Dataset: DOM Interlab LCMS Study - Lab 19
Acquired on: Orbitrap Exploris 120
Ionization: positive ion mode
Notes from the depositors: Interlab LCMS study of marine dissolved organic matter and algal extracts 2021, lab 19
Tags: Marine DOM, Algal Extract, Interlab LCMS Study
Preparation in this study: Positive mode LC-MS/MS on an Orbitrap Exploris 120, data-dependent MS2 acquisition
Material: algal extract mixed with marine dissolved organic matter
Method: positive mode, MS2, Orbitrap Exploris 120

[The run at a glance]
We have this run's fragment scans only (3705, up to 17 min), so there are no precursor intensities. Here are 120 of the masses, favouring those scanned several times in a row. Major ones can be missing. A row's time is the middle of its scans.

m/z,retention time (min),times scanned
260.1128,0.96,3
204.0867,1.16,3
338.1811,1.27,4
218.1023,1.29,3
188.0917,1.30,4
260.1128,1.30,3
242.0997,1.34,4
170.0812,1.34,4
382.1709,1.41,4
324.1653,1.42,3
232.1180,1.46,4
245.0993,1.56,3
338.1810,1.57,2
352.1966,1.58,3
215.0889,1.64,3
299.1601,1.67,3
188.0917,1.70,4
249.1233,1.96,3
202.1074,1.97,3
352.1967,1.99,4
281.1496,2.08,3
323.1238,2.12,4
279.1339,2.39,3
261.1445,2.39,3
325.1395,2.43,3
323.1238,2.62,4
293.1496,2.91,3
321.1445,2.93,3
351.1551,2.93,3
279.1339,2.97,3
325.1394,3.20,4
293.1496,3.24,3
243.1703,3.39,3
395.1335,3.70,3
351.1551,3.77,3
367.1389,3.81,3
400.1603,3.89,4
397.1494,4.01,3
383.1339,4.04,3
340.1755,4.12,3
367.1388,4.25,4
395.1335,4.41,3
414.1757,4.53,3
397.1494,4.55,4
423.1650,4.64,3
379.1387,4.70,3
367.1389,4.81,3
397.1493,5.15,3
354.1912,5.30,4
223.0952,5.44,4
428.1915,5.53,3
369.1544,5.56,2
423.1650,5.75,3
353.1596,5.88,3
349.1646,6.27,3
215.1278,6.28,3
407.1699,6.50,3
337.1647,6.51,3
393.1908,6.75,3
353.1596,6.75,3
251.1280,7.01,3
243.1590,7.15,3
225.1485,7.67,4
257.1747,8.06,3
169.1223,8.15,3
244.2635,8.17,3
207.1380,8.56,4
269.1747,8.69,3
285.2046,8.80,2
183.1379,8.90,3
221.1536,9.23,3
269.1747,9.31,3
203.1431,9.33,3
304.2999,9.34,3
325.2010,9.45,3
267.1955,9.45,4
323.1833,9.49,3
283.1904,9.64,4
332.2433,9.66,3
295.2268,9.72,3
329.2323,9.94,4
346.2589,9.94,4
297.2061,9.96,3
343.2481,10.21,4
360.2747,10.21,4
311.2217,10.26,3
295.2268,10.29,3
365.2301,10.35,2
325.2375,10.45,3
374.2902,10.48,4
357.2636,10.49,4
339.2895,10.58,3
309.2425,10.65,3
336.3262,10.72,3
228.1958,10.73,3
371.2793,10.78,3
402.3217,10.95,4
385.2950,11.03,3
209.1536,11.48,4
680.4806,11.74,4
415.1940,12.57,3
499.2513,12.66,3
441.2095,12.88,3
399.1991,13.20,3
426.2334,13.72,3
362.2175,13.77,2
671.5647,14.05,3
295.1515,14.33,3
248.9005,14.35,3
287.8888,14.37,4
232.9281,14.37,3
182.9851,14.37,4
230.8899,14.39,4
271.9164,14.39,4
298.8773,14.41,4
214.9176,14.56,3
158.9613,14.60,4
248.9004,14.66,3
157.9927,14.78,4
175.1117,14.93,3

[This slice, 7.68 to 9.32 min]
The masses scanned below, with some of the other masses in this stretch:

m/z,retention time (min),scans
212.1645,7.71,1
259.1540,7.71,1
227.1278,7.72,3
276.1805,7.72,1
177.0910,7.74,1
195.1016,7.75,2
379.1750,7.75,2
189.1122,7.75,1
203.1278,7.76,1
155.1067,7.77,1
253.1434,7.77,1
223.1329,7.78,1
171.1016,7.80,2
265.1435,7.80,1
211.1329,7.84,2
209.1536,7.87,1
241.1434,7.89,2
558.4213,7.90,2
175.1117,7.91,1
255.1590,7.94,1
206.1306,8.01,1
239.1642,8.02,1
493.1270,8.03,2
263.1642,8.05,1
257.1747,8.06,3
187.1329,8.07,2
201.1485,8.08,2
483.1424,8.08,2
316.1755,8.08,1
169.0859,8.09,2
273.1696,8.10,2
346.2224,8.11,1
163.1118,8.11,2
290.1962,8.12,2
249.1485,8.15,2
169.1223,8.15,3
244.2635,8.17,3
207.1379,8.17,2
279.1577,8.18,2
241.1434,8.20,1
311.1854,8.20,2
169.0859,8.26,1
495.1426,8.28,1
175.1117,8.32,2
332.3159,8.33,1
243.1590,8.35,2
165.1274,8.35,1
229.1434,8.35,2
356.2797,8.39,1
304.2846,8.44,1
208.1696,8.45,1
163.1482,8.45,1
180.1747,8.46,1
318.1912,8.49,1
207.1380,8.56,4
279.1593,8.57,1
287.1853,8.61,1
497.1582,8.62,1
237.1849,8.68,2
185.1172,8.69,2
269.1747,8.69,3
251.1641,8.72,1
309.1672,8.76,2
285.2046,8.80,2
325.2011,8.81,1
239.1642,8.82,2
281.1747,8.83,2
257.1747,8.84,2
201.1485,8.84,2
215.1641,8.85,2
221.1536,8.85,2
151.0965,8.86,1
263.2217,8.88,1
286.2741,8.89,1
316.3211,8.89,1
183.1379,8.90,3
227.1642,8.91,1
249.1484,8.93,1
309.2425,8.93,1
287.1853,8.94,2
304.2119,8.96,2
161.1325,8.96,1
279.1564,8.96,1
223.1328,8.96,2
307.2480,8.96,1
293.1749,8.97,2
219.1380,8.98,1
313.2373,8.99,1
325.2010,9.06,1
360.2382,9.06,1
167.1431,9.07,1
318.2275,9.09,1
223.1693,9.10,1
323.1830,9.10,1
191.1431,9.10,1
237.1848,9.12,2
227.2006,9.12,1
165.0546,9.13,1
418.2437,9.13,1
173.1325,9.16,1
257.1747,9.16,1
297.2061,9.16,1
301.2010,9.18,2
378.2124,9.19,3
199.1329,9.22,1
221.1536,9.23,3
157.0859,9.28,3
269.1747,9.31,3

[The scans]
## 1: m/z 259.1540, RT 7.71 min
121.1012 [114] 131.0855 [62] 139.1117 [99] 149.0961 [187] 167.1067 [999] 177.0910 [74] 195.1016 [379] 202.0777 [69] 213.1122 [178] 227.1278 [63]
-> [M+H]+ of C13H22O5; a weak lead is dimethyl 4-oxoundecanedioate, COC(=O)CCCCCCC(=O)CCC(=O)OC or something close to it.
Candidates for C13H22O5 [M+H]+, with the chance of each:
  dimethyl 4-oxoundecanedioate, COC(=O)CCCCCCC(=O)CCC(=O)OC: 14%
  not listed: 86%
Peaks:
  227.1278 C12H19O4+ (CH4O lost)
  213.1122 C11H17O4+ (C2H6O lost)
  195.1016 C11H15O3+
  177.0910 C11H13O2+
  167.1067 C10H15O2+ (C3H8O3 lost)
  149.0961 C10H13O+
  139.1117 C9H15O+ (C4H8O4 lost)
  131.0855 C10H11+

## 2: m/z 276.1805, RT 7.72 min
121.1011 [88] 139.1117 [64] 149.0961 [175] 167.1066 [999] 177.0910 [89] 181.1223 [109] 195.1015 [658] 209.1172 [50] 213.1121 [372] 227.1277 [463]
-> Comes out with scan 1, and the two masses fit one molecule, C13H22O5, as [M+H]+ there and [M+NH4]+ here. So this ion is probably C13H26NO5+.
Candidates for C13H22O5 [M+NH4]+, with the chance of each:
  dimethyl 4-oxoundecanedioate, COC(=O)CCCCCCC(=O)CCC(=O)OC: 43%
  dimethyl 6-oxoundecanedioate, COC(=O)CCCCC(=O)CCCCC(=O)OC: 9%
  dimethyl 5-oxoundecanedioate, COC(=O)CCCCCC(=O)CCCC(=O)OC: 6%
  dimethyl 2-(4-oxobutyl)heptanedioate, COC(=O)CCCCC(CCCC=O)C(=O)OC: 6%
  not listed: 36%
Peaks:
  227.1277 C12H19O4+
  213.1121 C11H17O4+
  209.1172 C12H17O3+
  195.1015 C11H15O3+
  181.1223 C11H17O2+
  177.0910 C11H13O2+
  167.1066 C10H15O2+
  149.0961 C10H13O+
  139.1117 C9H15O+ (C4H11NO4 lost)

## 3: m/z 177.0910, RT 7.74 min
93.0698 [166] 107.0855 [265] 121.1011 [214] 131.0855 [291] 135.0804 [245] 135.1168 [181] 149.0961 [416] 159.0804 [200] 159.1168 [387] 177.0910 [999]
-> The ion is C11H13O2+.
Peaks:
  177.0910 precursor
  159.0804 C11H11O+ (H2O lost)
  149.0961 C10H13O+ (CO lost)
  135.0804 C9H11O+ (C2H2O lost)
  131.0855 C10H11+ (CH2O2 lost)
  107.0855 C8H11+ (C3H2O2 lost)
  93.0698 C7H9+ (C4H4O2 lost)

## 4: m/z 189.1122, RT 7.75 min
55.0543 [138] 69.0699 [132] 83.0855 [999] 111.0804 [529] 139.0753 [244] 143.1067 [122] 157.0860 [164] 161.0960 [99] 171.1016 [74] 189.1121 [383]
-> The ion is C9H17O4+.
Peaks:
  189.1121 precursor
  171.1016 C9H15O3+ (H2O lost)
  157.0860 C8H13O3+ (CH4O lost)
  143.1067 C8H15O2+ (CH2O2 lost)
  139.0753 C8H11O2+
  111.0804 C7H11O+ (C2H6O3 lost)
  83.0855 C6H11+ (C3H6O4 lost)
  69.0699 C5H9+ (C4H8O4 lost)
  55.0543 C4H7+ (C5H10O4 lost)

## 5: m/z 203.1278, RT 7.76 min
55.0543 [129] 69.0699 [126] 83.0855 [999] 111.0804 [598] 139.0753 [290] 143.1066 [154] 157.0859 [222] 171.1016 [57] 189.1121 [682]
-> Ion C10H19O4+, likely [M+H]+ of C10H18O4; structure open. Class: Fatty Acyls.
Candidates for C10H18O4 [M+H]+, with the chance of each:
  8-ethoxy-8-oxooctanoic acid, CCOC(=O)CCCCCCC(=O)O: 18%
  Dimethyl suberate, COC(=O)CCCCCCC(=O)OC: 13%
  Sebacic acid, O=C(O)CCCCCCCCC(=O)O: 9%
  COC(=O)CCCCCCCC(=O)O: 8%
  not listed: 52%
Peaks:
  189.1121 C9H17O4+ (CH2 lost)
  171.1016 C9H15O3+ (CH4O lost)
  157.0859 C8H13O3+ (C2H6O lost)
  143.1066 C8H15O2+ (C2H4O2 lost)
  139.0753 C8H11O2+
  111.0804 C7H11O+ (C3H8O3 lost)
  83.0855 C6H11+ (C4H8O4 lost)
  69.0699 C5H9+ (C5H10O4 lost)
  55.0543 C4H7+ (C6H12O4 lost)

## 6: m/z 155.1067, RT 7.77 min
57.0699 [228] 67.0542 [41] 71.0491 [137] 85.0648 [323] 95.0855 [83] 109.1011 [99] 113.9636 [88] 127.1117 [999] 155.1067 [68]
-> The ion is C9H15O2+.
Peaks:
  155.1067 precursor
  127.1117 C8H15O+ (CO lost)
  109.1011 C8H13+ (CH2O2 lost)
  95.0855 C7H11+ (C2H4O2 lost)
  85.0648 C5H9O+ (C4H6O lost)
  71.0491 C4H7O+ (C5H8O lost)
  67.0542 C5H7+ (C4H8O2 lost)
  57.0699 C4H9+ (C5H6O2 lost)

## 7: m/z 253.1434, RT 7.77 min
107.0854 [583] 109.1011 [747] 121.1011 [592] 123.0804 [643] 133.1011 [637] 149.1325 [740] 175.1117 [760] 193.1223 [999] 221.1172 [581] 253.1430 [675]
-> The ion is C14H21O4+.
Peaks:
  253.1430 precursor
  221.1172 C13H17O3+ (CH4O lost)
  193.1223 C12H17O2+ (C2H4O2 lost)
  175.1117 C12H15O+ (C2H6O3 lost)
  149.1325 C11H17+ (C3H4O4 lost)
  133.1011 C10H13+ (C4H8O4 lost)
  109.1011 C8H13+ (C6H8O4 lost)
  107.0854 C8H11+ (C6H10O4 lost)

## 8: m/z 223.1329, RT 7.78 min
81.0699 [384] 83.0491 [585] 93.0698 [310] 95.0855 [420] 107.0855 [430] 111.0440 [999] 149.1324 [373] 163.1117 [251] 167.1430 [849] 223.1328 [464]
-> The ion is C13H19O3+.
Peaks:
  223.1328 precursor
  167.1430 C11H19O+ (C2O2 lost)
  163.1117 C11H15O+ (C2H4O2 lost)
  149.1324 C11H17+ (C2H2O3 lost)
  111.0440 C6H7O2+ (C7H12O lost)
  107.0855 C8H11+ (C5H8O3 lost)
  95.0855 C7H11+ (C6H8O3 lost)
  93.0698 C7H9+ (C6H10O3 lost)
  83.0491 C5H7O+ (C8H12O2 lost)
  81.0699 C6H9+ (C7H10O3 lost)

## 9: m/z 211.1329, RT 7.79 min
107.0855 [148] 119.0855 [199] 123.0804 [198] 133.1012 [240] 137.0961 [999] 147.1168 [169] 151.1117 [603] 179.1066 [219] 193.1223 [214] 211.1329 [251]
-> The ion is C12H19O3+.
Peaks:
  211.1329 precursor
  193.1223 C12H17O2+ (H2O lost)
  179.1066 C11H15O2+ (CH4O lost)
  151.1117 C10H15O+ (C2H4O2 lost)
  147.1168 C11H15+ (CH2O2 + H2O lost)
  137.0961 C9H13O+ (C3H6O2 lost)
  133.1012 C10H13+ (C2H6O3 lost)
  119.0855 C9H11+ (C3H8O3 lost)
  107.0855 C8H11+ (C4H8O3 lost)

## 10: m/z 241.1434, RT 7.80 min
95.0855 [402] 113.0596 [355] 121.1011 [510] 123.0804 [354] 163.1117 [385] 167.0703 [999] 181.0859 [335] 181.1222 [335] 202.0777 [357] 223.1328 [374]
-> Ion C13H21O4+, likely [M+H]+ of C13H20O4; structure open.
Peaks:
  223.1328 C13H19O3+ (H2O lost)
  181.1222 C11H17O2+ (C2H4O2 lost)
  181.0859 C10H13O3+ (C3H8O lost)
  167.0703 C9H11O3+ (C4H10O lost)
  163.1117 C11H15O+ (C2H6O3 lost)
  113.0596 C6H9O2+ (C7H12O2 lost)
  95.0855 C7H11+ (C6H10O4 lost)

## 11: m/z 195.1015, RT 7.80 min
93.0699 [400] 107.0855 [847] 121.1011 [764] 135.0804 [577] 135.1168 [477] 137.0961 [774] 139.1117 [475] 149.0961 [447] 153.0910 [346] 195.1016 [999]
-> The ion is C11H15O3+.
Peaks:
  195.1016 precursor
  153.0910 C9H13O2+ (C2H2O lost)
  149.0961 C10H13O+ (CH2O2 lost)
  139.1117 C9H15O+ (C2O2 lost)
  137.0961 C9H13O+ (C2H2O2 lost)
  135.0804 C9H11O+ (C2H4O2 lost)
  107.0855 C8H11+ (C3H4O3 lost)
  93.0699 C7H9+ (C4H6O3 lost)

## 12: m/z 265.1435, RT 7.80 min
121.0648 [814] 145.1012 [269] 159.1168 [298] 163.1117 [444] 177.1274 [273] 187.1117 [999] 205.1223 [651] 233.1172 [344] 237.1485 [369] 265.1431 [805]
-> The ion is C15H21O4+.
Peaks:
  265.1431 precursor
  237.1485 C14H21O3+ (CO lost)
  233.1172 C14H17O3+ (CH4O lost)
  205.1223 C13H17O2+ (C2H4O2 lost)
  187.1117 C13H15O+ (C2H6O3 lost)
  177.1274 C12H17O+ (C3H4O3 lost)
  163.1117 C11H15O+ (C4H6O3 lost)
  159.1168 C12H15+ (C3H6O4 lost)
  145.1012 C11H13+ (C4H8O4 lost)
  121.0648 C8H9O+ (C7H12O3 lost)

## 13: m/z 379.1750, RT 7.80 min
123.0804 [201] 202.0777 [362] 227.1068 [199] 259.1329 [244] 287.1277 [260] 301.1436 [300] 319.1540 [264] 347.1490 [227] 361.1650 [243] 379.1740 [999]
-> Ion C20H27O7+, likely [M+H]+ of C20H26O7; structure open.
Peaks:
  379.1740 precursor
  361.1650 C20H25O6+ (H2O lost)
  347.1490 C19H23O6+ (CH4O lost)
  319.1540 C18H23O5+ (C2H4O2 lost)
  301.1436 C18H21O4+ (C2H6O3 lost)
  287.1277 C17H19O4+ (C3H8O3 lost)
  259.1329 C16H19O3+ (C4H8O4 lost)
  227.1068 C15H15O2+ (C5H12O5 lost)

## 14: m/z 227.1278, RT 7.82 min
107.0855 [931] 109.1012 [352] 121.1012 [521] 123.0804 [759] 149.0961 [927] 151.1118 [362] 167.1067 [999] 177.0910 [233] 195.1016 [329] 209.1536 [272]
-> Ion C12H19O4+, likely [M+H]+ of C12H18O4; structure open.
Peaks:
  195.1016 C11H15O3+ (CH4O lost)
  177.0910 C11H13O2+
  167.1067 C10H15O2+ (C2H4O2 lost)
  151.1118 C10H15O+ (C2H4O3 lost)
  149.0961 C10H13O+ (C2H6O3 lost)
  109.1012 C8H13+ (C4H6O4 lost)
  107.0855 C8H11+ (C4H8O4 lost)

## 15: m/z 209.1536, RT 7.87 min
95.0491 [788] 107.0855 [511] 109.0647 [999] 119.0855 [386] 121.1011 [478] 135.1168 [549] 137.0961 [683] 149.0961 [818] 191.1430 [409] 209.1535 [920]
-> The ion is C13H21O2+.
Peaks:
  209.1535 precursor
  191.1430 C13H19O+ (H2O lost)
  149.0961 C10H13O+ (C3H8O lost)
  137.0961 C9H13O+ (C4H8O lost)
  135.1168 C10H15+ (C3H6O2 lost)
  119.0855 C9H11+ (C4H10O2 lost)
  109.0647 C7H9O+ (C6H12O lost)
  107.0855 C8H11+ (C5H10O2 lost)
  95.0491 C6H7O+ (C7H14O lost)

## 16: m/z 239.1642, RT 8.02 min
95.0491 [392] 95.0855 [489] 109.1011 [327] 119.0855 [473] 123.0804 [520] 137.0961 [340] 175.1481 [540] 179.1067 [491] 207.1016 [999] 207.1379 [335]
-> The ion is C14H23O3+.
Peaks:
  207.1379 C13H19O2+ (CH4O lost)
  179.1067 C11H15O2+ (C3H8O lost)
  175.1481 C13H19+ (CH2O2 + H2O lost)
  137.0961 C9H13O+ (C5H10O2 lost)
  119.0855 C9H11+ (C5H12O3 lost)
  109.1011 C8H13+ (C6H10O3 lost)
  95.0855 C7H11+ (C7H12O3 lost)
  95.0491 C6H7O+ (C8H16O2 lost)

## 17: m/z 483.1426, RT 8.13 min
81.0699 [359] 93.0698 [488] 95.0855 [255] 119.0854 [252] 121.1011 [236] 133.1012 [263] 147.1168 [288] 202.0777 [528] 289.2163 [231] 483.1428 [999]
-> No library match. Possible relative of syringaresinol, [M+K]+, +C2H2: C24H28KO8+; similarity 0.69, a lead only. Ranked ion formulas (unconfirmed): C21H27N2O9S+, score 0.11. Low-mass fragments fit 147.1168 C11H15+, 133.1012 C10H13+, 119.0854 C9H11+, 95.0855 C7H11+, 93.0698 C7H9+, 81.0699 C6H9+.

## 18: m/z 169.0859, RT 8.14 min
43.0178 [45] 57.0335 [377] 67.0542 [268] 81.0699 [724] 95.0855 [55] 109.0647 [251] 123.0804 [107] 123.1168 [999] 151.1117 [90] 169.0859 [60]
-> Ion C9H13O3+, likely [M+H]+ of C9H12O3; structure open.
Peaks:
  169.0859 precursor
  109.0647 C7H9O+ (C2H4O2 lost)
  95.0855 C7H11+ (C2H2O3 lost)
  81.0699 C6H9+ (C3H4O3 lost)
  67.0542 C5H7+ (C4H6O3 lost)
  57.0335 C3H5O+ (C6H8O2 lost)
  43.0178 C2H3O+ (C7H10O2 lost)

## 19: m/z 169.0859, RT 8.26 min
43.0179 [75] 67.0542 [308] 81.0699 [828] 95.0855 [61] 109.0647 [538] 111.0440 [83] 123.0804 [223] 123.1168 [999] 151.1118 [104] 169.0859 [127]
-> Ion C9H13O3+, likely [M+H]+ of C9H12O3; structure open.
Peaks:
  169.0859 precursor
  111.0440 C6H7O2+ (C3H6O lost)
  109.0647 C7H9O+ (C2H4O2 lost)
  95.0855 C7H11+ (C2H2O3 lost)
  81.0699 C6H9+ (C3H4O3 lost)
  67.0542 C5H7+ (C4H6O3 lost)
  43.0179 C2H3O+ (C7H10O2 lost)

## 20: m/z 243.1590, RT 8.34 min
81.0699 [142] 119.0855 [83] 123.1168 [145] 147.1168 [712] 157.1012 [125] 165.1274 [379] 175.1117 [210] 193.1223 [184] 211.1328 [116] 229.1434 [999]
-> Tentatively the lipid FA 12:2;O2 methyl ester (C13H22O4, [M+H]+).
Peaks:
  229.1434 C12H21O4+ (CH2 lost)
  211.1328 C12H19O3+ (CH4O lost)
  193.1223 C12H17O2+
  175.1117 C12H15O+
  165.1274 C11H17O+ (C2H6O3 lost)
  157.1012 C12H13+
  147.1168 C11H15+
  123.1168 C9H15+ (C4H8O4 lost)
  119.0855 C9H11+
  81.0699 C6H9+ (C7H14O4 lost)

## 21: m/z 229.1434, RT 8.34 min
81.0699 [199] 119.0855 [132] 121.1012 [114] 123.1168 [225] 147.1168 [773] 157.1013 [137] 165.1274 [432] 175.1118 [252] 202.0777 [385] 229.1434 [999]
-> Likely the lipid FA 12:2;O2 (C12H20O4, [M+H]+).
Peaks:
  229.1434 precursor
  175.1118 C12H15O+ (3 H2O lost)
  165.1274 C11H17O+ (CH2O2 + H2O lost)
  157.1013 C12H13+
  147.1168 C11H15+
  123.1168 C9H15+ (C3H6O4 lost)
  119.0855 C9H11+
  81.0699 C6H9+ (C6H12O4 lost)

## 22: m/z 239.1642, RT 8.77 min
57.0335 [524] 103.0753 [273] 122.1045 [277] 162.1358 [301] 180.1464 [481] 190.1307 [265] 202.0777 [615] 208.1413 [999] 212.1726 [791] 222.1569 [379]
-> The ion is C14H23O3+. A better scan would help confirm this. Much of the strong signal is not assigned to this ion.

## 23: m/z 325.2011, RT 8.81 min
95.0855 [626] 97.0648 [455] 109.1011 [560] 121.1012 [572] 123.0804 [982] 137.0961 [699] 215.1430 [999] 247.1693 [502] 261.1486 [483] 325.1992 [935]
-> Best ion formula, uncertain: C18H29O5+.
Candidates for C18H28O5 [M+H]+, with the chance of each:
  Hymeglusin, CC(=CC(=O)O)C=C(C)CC(C)CCCCC1OC(=O)C1CO: 10%
  not listed: 90%
Peaks:
  325.1992 precursor
  261.1486 C16H21O3+
  247.1693 C16H23O2+ (C2H6O3 lost)
  215.1430 C15H19O+
  137.0961 C9H13O+ (C9H16O4 lost)
  109.1011 C8H13+
  97.0648 C6H9O+
  95.0855 C7H11+

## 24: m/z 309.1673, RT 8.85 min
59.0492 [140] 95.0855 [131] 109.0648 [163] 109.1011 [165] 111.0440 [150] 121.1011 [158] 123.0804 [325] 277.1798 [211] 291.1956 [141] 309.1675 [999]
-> Ion C15H26NaO5+, likely [M+Na]+ of C15H26O5; structure open.
Peaks:
  309.1675 precursor
  111.0440 C6H7O2+ (C9H19NaO3 lost)
  109.1011 C8H13+
  109.0648 C7H9O+
  95.0855 C7H11+
  59.0492 C3H7O+

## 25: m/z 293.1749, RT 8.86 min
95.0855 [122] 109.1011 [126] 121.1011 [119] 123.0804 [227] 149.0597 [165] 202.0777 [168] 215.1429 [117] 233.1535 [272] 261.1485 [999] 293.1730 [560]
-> The ion is C17H25O4+. A better scan would help confirm this.
Peaks:
  293.1730 precursor
  261.1485 C16H21O3+ (CH4O lost)
  233.1535 C15H21O2+ (C2H4O2 lost)
  215.1429 C15H19O+ (C2H6O3 lost)
  149.0597 C9H9O2+ (C8H16O2 lost)
  109.1011 C8H13+ (C9H12O4 lost)
  95.0855 C7H11+ (C10H14O4 lost)

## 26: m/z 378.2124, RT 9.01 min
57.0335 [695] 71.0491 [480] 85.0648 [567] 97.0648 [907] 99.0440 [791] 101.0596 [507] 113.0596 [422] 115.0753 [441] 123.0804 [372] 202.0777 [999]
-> Ion C17H32NO8+, likely [M+NH4]+ of C17H28O8; structure open.
Candidates for C17H28O8 [M+NH4]+, with the chance of each:
  C(OCC(COCC1CO1)(COCC1CO1)COCC1CO1)C1CO1: 12%
  not listed: 88%
Peaks:
  115.0753 C6H11O2+
  113.0596 C6H9O2+
  101.0596 C5H9O2+
  99.0440 C5H7O2+
  97.0648 C6H9O+
  85.0648 C5H9O+
  71.0491 C4H7O+
  57.0335 C3H5O+

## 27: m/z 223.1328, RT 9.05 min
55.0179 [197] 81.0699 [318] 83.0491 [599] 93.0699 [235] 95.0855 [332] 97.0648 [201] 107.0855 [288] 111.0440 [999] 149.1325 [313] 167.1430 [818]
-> The ion is C13H19O3+. Possibly formed in the source.
Peaks:
  167.1430 C11H19O+ (C2O2 lost)
  149.1325 C11H17+ (C2H2O3 lost)
  111.0440 C6H7O2+ (C7H12O lost)
  107.0855 C8H11+ (C5H8O3 lost)
  97.0648 C6H9O+ (C7H10O2 lost)
  95.0855 C7H11+ (C6H8O3 lost)
  93.0699 C7H9+ (C6H10O3 lost)
  83.0491 C5H7O+ (C8H12O2 lost)
  81.0699 C6H9+ (C7H10O3 lost)
  55.0179 C3H3O+ (C10H16O2 lost)

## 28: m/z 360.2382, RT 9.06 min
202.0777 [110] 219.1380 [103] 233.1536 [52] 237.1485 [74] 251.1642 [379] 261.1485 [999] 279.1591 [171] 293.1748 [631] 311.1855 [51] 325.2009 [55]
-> Ion C18H34NO6+, likely [M+NH4]+ of C18H30O6; structure open.
Peaks:
  325.2009 C18H29O5+ (H2O + NH3 lost)
  311.1855 C17H27O5+
  293.1748 C17H25O4+
  279.1591 C16H23O4+
  261.1485 C16H21O3+
  251.1642 C15H23O3+
  233.1536 C15H21O2+

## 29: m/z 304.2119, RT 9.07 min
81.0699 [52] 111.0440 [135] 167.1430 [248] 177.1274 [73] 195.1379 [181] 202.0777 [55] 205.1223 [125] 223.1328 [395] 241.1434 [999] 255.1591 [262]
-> Ion C15H30NO5+, likely [M+NH4]+ of C15H26O5; structure open.
Peaks:
  255.1591 C14H23O4+
  241.1434 C13H21O4+
  223.1328 C13H19O3+
  205.1223 C13H17O2+
  195.1379 C12H19O2+
  177.1274 C12H17O+
  167.1430 C11H19O+ (C4H11NO4 lost)
  111.0440 C6H7O2+
  81.0699 C6H9+

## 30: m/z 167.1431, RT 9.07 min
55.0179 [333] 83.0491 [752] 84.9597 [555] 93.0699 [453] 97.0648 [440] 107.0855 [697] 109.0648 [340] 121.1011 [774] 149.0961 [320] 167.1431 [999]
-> The ion is C11H19O+.
Peaks:
  167.1431 precursor
  109.0648 C7H9O+ (C4H10 lost)
  107.0855 C8H11+ (C3H8O lost)
  97.0648 C6H9O+ (C5H10 lost)
  93.0699 C7H9+ (C4H10O lost)
  83.0491 C5H7O+ (C6H12 lost)
  55.0179 C3H3O+ (C8H16 lost)

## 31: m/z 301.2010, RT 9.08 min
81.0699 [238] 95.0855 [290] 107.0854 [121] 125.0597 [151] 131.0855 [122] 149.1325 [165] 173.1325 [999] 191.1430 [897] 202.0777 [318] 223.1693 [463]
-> Ion C16H29O5+, likely [M+H]+ of C16H28O5; structure open.
Peaks:
  223.1693 C14H23O2+ (C2H6O3 lost)
  191.1430 C13H19O+
  173.1325 C13H17+
  149.1325 C11H17+ (C5H12O5 lost)
  131.0855 C10H11+
  125.0597 C7H9O2+ (C9H20O3 lost)
  107.0854 C8H11+ (C8H18O5 lost)
  95.0855 C7H11+
  81.0699 C6H9+

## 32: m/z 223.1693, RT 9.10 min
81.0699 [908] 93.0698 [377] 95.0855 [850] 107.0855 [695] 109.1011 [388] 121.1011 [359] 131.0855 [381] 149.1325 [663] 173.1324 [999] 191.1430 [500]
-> The ion is C14H23O2+.
Peaks:
  191.1430 C13H19O+ (CH4O lost)
  173.1324 C13H17+
  149.1325 C11H17+ (C3H6O2 lost)
  109.1011 C8H13+ (C6H10O2 lost)
  107.0855 C8H11+ (C6H12O2 lost)
  95.0855 C7H11+ (C7H12O2 lost)
  93.0698 C7H9+ (C7H14O2 lost)
  81.0699 C6H9+ (C8H14O2 lost)

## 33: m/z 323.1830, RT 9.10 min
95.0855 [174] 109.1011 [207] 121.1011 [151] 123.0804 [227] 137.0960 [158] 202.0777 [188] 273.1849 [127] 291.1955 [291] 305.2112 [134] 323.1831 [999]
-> Appears at about the same time as scan 31, and the two masses fit one molecule, C16H28O5, as [M+H]+ there and [M+Na]+ here. The ion is then C16H28NaO5+.
Peaks:
  323.1831 precursor
  137.0960 C9H13O+ (C7H15NaO4 lost)
  109.1011 C8H13+
  95.0855 C7H11+

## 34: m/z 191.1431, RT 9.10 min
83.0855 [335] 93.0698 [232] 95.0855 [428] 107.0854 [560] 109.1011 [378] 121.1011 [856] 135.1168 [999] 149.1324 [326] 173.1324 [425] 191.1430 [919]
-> The ion is C13H19O+.
Peaks:
  191.1430 precursor
  173.1324 C13H17+ (H2O lost)
  149.1324 C11H17+ (C2H2O lost)
  135.1168 C10H15+ (C3H4O lost)
  109.1011 C8H13+ (C5H6O lost)
  107.0854 C8H11+ (C5H8O lost)
  95.0855 C7H11+ (C6H8O lost)
  93.0698 C7H9+ (C6H10O lost)
  83.0855 C6H11+ (C7H8O lost)

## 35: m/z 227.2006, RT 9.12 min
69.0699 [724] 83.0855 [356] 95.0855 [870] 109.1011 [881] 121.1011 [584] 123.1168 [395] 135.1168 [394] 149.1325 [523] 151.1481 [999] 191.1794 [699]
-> Ion C14H27O2+, likely [M+H]+ of C14H26O2; structure open.
Peaks:
  191.1794 C14H23+ (2 H2O lost)
  151.1481 C11H19+ (C3H8O2 lost)
  149.1325 C11H17+
  123.1168 C9H15+ (C5H12O2 lost)
  109.1011 C8H13+ (C6H14O2 lost)
  95.0855 C7H11+ (C7H16O2 lost)
  83.0855 C6H11+ (C8H16O2 lost)
  69.0699 C5H9+ (C9H18O2 lost)

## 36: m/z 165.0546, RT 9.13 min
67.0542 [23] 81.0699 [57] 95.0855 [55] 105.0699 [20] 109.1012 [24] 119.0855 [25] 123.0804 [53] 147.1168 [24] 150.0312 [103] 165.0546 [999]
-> The ion is C9H9O3+.
Peaks:
  165.0546 precursor
  150.0312 C8H6O3+•
  81.0699 C6H9+ (C3O3 lost)
  67.0542 C5H7+ (C4H2O3 lost)

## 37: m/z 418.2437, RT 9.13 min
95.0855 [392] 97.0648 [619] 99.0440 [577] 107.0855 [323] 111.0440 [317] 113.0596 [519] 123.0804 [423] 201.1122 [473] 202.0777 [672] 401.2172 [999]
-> Ion C20H36NO8+, likely [M+NH4]+ of C20H32O8; structure open.
Peaks:
  401.2172 C20H33O8+ (NH3 lost)
  201.1122 C10H17O4+
  113.0596 C6H9O2+
  111.0440 C6H7O2+
  107.0855 C8H11+
  99.0440 C5H7O2+
  97.0648 C6H9O+
  95.0855 C7H11+

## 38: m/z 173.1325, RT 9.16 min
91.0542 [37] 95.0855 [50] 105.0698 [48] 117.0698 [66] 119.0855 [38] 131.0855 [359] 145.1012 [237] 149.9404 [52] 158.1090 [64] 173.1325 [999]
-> The ion is C13H17+.
Peaks:
  173.1325 precursor
  158.1090 C12H14+•
  145.1012 C11H13+ (C2H4 lost)
  131.0855 C10H11+ (C3H6 lost)
  119.0855 C9H11+ (C4H6 lost)
  117.0698 C9H9+ (C4H8 lost)
  105.0698 C8H9+ (C5H8 lost)
  95.0855 C7H11+ (C6H6 lost)
  91.0542 C7H7+ (C6H10 lost)

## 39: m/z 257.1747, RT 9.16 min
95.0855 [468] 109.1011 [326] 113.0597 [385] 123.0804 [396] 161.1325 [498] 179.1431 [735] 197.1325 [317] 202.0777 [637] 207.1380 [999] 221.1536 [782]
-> Best ion formula, uncertain: C14H25O4+.
Peaks:
  221.1536 C14H21O2+ (2 H2O lost)
  207.1380 C13H19O2+
  179.1431 C12H19O+ (C2H6O3 lost)
  161.1325 C12H17+
  113.0597 C6H9O2+ (C8H16O2 lost)
  109.1011 C8H13+ (C6H12O4 lost)
  95.0855 C7H11+ (C7H14O4 lost)

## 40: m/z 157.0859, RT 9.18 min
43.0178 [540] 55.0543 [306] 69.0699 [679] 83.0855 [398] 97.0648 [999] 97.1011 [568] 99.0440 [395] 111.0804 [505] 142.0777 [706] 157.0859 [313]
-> Ion C8H13O3+, likely [M+H]+ of C8H12O3; structure open.
Peaks:
  157.0859 precursor
  111.0804 C7H11O+ (CH2O2 lost)
  99.0440 C5H7O2+ (C3H6O lost)
  97.0648 C6H9O+ (C2H4O2 lost)
  83.0855 C6H11+ (C2H2O3 lost)
  69.0699 C5H9+ (C3H4O3 lost)
  55.0543 C4H7+ (C4H6O3 lost)
  43.0178 C2H3O+ (C6H10O2 lost)

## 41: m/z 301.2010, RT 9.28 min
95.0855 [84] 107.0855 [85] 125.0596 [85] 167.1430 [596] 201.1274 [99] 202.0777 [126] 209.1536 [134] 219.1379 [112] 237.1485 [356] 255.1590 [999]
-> Ion C16H29O5+, likely [M+H]+ of C16H28O5; structure open.
Peaks:
  255.1590 C14H23O4+ (C2H6O lost)
  237.1485 C14H21O3+
  219.1379 C14H19O2+
  209.1536 C13H21O2+ (C3H8O3 lost)
  201.1274 C14H17O+
  167.1430 C11H19O+ (C5H10O4 lost)
  125.0596 C7H9O2+ (C9H20O3 lost)
  107.0855 C8H11+ (C8H18O5 lost)
  95.0855 C7H11+

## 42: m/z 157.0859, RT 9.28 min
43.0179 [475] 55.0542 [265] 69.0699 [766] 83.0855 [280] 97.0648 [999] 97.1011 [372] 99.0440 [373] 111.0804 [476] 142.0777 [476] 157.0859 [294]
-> Ion C8H13O3+, likely [M+H]+ of C8H12O3; structure open.
Peaks:
  157.0859 precursor
  111.0804 C7H11O+ (CH2O2 lost)
  99.0440 C5H7O2+ (C3H6O lost)
  97.0648 C6H9O+ (C2H4O2 lost)
  83.0855 C6H11+ (C2H2O3 lost)
  69.0699 C5H9+ (C3H4O3 lost)
  55.0542 C4H7+ (C4H6O3 lost)
  43.0179 C2H3O+ (C6H10O2 lost)

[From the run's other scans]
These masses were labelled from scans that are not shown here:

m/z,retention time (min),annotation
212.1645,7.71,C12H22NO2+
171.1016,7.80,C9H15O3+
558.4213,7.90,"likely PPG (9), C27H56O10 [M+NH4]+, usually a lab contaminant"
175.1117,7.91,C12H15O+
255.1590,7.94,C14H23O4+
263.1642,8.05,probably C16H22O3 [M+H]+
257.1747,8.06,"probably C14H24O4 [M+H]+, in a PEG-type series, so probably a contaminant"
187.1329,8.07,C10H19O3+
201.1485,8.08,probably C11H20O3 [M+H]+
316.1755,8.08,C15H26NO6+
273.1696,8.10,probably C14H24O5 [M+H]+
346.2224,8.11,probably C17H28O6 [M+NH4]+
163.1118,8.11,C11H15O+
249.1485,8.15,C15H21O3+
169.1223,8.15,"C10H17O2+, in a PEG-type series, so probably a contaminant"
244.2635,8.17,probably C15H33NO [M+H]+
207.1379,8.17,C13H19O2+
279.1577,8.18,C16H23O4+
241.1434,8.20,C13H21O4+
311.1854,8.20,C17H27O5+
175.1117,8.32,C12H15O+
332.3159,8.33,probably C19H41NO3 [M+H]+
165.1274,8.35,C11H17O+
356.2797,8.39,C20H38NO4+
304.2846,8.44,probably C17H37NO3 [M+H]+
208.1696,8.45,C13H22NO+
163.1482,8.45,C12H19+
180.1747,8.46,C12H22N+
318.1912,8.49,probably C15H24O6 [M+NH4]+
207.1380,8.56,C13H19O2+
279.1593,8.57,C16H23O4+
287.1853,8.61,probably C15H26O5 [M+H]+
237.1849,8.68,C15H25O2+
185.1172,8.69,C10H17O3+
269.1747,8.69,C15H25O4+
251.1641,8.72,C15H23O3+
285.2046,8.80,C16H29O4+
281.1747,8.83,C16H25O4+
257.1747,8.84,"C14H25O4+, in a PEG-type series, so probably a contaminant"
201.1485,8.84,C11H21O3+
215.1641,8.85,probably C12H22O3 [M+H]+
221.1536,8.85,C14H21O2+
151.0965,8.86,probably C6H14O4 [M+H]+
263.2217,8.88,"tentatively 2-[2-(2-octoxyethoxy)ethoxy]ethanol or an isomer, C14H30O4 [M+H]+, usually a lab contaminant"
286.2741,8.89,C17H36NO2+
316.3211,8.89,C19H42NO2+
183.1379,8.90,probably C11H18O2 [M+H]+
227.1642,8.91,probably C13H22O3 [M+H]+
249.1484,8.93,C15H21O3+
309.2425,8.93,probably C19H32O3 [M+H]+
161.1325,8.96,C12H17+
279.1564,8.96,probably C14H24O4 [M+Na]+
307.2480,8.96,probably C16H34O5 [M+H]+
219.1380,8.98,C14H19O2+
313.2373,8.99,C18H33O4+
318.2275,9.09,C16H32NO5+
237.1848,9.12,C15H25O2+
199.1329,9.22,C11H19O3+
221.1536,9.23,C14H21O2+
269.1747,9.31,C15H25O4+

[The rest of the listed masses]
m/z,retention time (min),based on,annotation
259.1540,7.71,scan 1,"tentatively dimethyl 4-oxoundecanedioate or an isomer, C13H22O5 [M+H]+"
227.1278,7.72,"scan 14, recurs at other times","probably C12H18O4 [M+H]+ (perhaps background, or a peak's tail)"
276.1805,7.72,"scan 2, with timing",probably [M+NH4]+ of the molecule that gives 259.1540 (tentatively dimethyl 4-oxoundecanedioate or an isomer)
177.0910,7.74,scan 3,C11H13O2+
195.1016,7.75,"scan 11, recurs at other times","C11H15O3+ (perhaps background, or a peak's tail)"
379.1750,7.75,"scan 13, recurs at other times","probably C20H26O7 [M+H]+ (perhaps background, or a peak's tail)"
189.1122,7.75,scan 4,C9H17O4+
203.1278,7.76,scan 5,probably C10H18O4 [M+H]+
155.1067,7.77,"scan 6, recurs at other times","C9H15O2+ (perhaps background, or a peak's tail)"
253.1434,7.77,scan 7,C14H21O4+
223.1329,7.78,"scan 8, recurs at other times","C13H19O3+ (perhaps background, or a peak's tail)"
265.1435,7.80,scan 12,C15H21O4+
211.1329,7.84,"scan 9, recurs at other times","C12H19O3+ (perhaps background, or a peak's tail)"
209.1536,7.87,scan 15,C13H21O2+
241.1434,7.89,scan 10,probably C13H20O4 [M+H]+
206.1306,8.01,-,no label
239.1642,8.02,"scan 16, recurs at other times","C14H23O3+ (perhaps background, or a peak's tail)"
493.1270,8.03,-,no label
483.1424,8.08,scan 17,no label
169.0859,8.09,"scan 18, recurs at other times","probably C9H12O3 [M+H]+ (perhaps background, or a peak's tail)"
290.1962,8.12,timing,probably [M+NH4]+ of the molecule that gives 273.1696 (C14H24O5)
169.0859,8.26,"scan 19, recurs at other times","probably C9H12O3 [M+H]+ (perhaps background, or a peak's tail)"
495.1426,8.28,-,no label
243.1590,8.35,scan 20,"tentatively FA 12:2;O2 methyl ester, C13H22O4 [M+H]+"
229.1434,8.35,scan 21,"likely FA 12:2;O2, C12H20O4 [M+H]+"
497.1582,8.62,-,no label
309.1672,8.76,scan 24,probably C15H26O5 [M+Na]+
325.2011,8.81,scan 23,tentatively C18H29O5+
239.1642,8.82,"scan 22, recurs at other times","probably C14H23O3+ (the spectrum may be mixed) (perhaps background, or a peak's tail)"
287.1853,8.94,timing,probably [M+H]+ of the molecule that gives 304.2119 (C15H26O5)
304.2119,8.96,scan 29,probably C15H26O5 [M+NH4]+
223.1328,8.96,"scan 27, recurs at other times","C13H19O3+ (perhaps background, or a peak's tail)"
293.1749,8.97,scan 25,probably C17H25O4+
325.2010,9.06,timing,probably [M+H-H2O]+ of the molecule that gives 360.2382 (C18H30O6)
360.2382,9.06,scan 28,probably C18H30O6 [M+NH4]+
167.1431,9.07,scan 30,C11H19O+
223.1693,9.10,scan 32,C14H23O2+
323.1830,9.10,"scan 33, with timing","probably [M+Na]+ of the molecule that gives 301.2010 (C16H28O5), in a PEG-type series, so probably a contaminant"
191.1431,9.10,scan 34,C13H19O+
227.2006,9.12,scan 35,probably C14H26O2 [M+H]+
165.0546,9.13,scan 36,C9H9O3+
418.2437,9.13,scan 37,probably C20H32O8 [M+NH4]+
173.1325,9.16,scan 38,C13H17+
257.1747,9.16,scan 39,"tentatively C14H25O4+, in a PEG-type series, so probably a contaminant"
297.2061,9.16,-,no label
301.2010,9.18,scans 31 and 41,"probably C16H28O5 [M+H]+, in a PEG-type series, so probably a contaminant"
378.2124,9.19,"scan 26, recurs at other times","probably C17H28O8 [M+NH4]+ (perhaps background, or a peak's tail)"
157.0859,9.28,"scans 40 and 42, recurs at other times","probably C8H12O3 [M+H]+ (perhaps background, or a peak's tail)"

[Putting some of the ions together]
- At 7.71 min, 2 masses probably come from one molecule, tentatively dimethyl 4-oxoundecanedioate or an isomer (C13H22O5): 259.1540 [M+H]+ and 276.1805 [M+NH4]+.
- At 8.10 min, 2 masses probably come from one molecule, C14H24O5: 273.1696 [M+H]+ and 290.1962 [M+NH4]+.
- At 8.96 min, 2 masses probably come from one molecule, C15H26O5: 304.2119 [M+NH4]+ and 287.1853 [M+H]+.
- At 9.06 min, 2 masses probably come from one molecule, C18H30O6: 360.2382 [M+NH4]+ and 325.2010 [M+H-H2O]+.
- At 9.18 min, 2 masses probably come from one molecule, C16H28O5, in a PEG-type series, so probably a contaminant: 301.2010 [M+H]+ and 323.1830 [M+Na]+.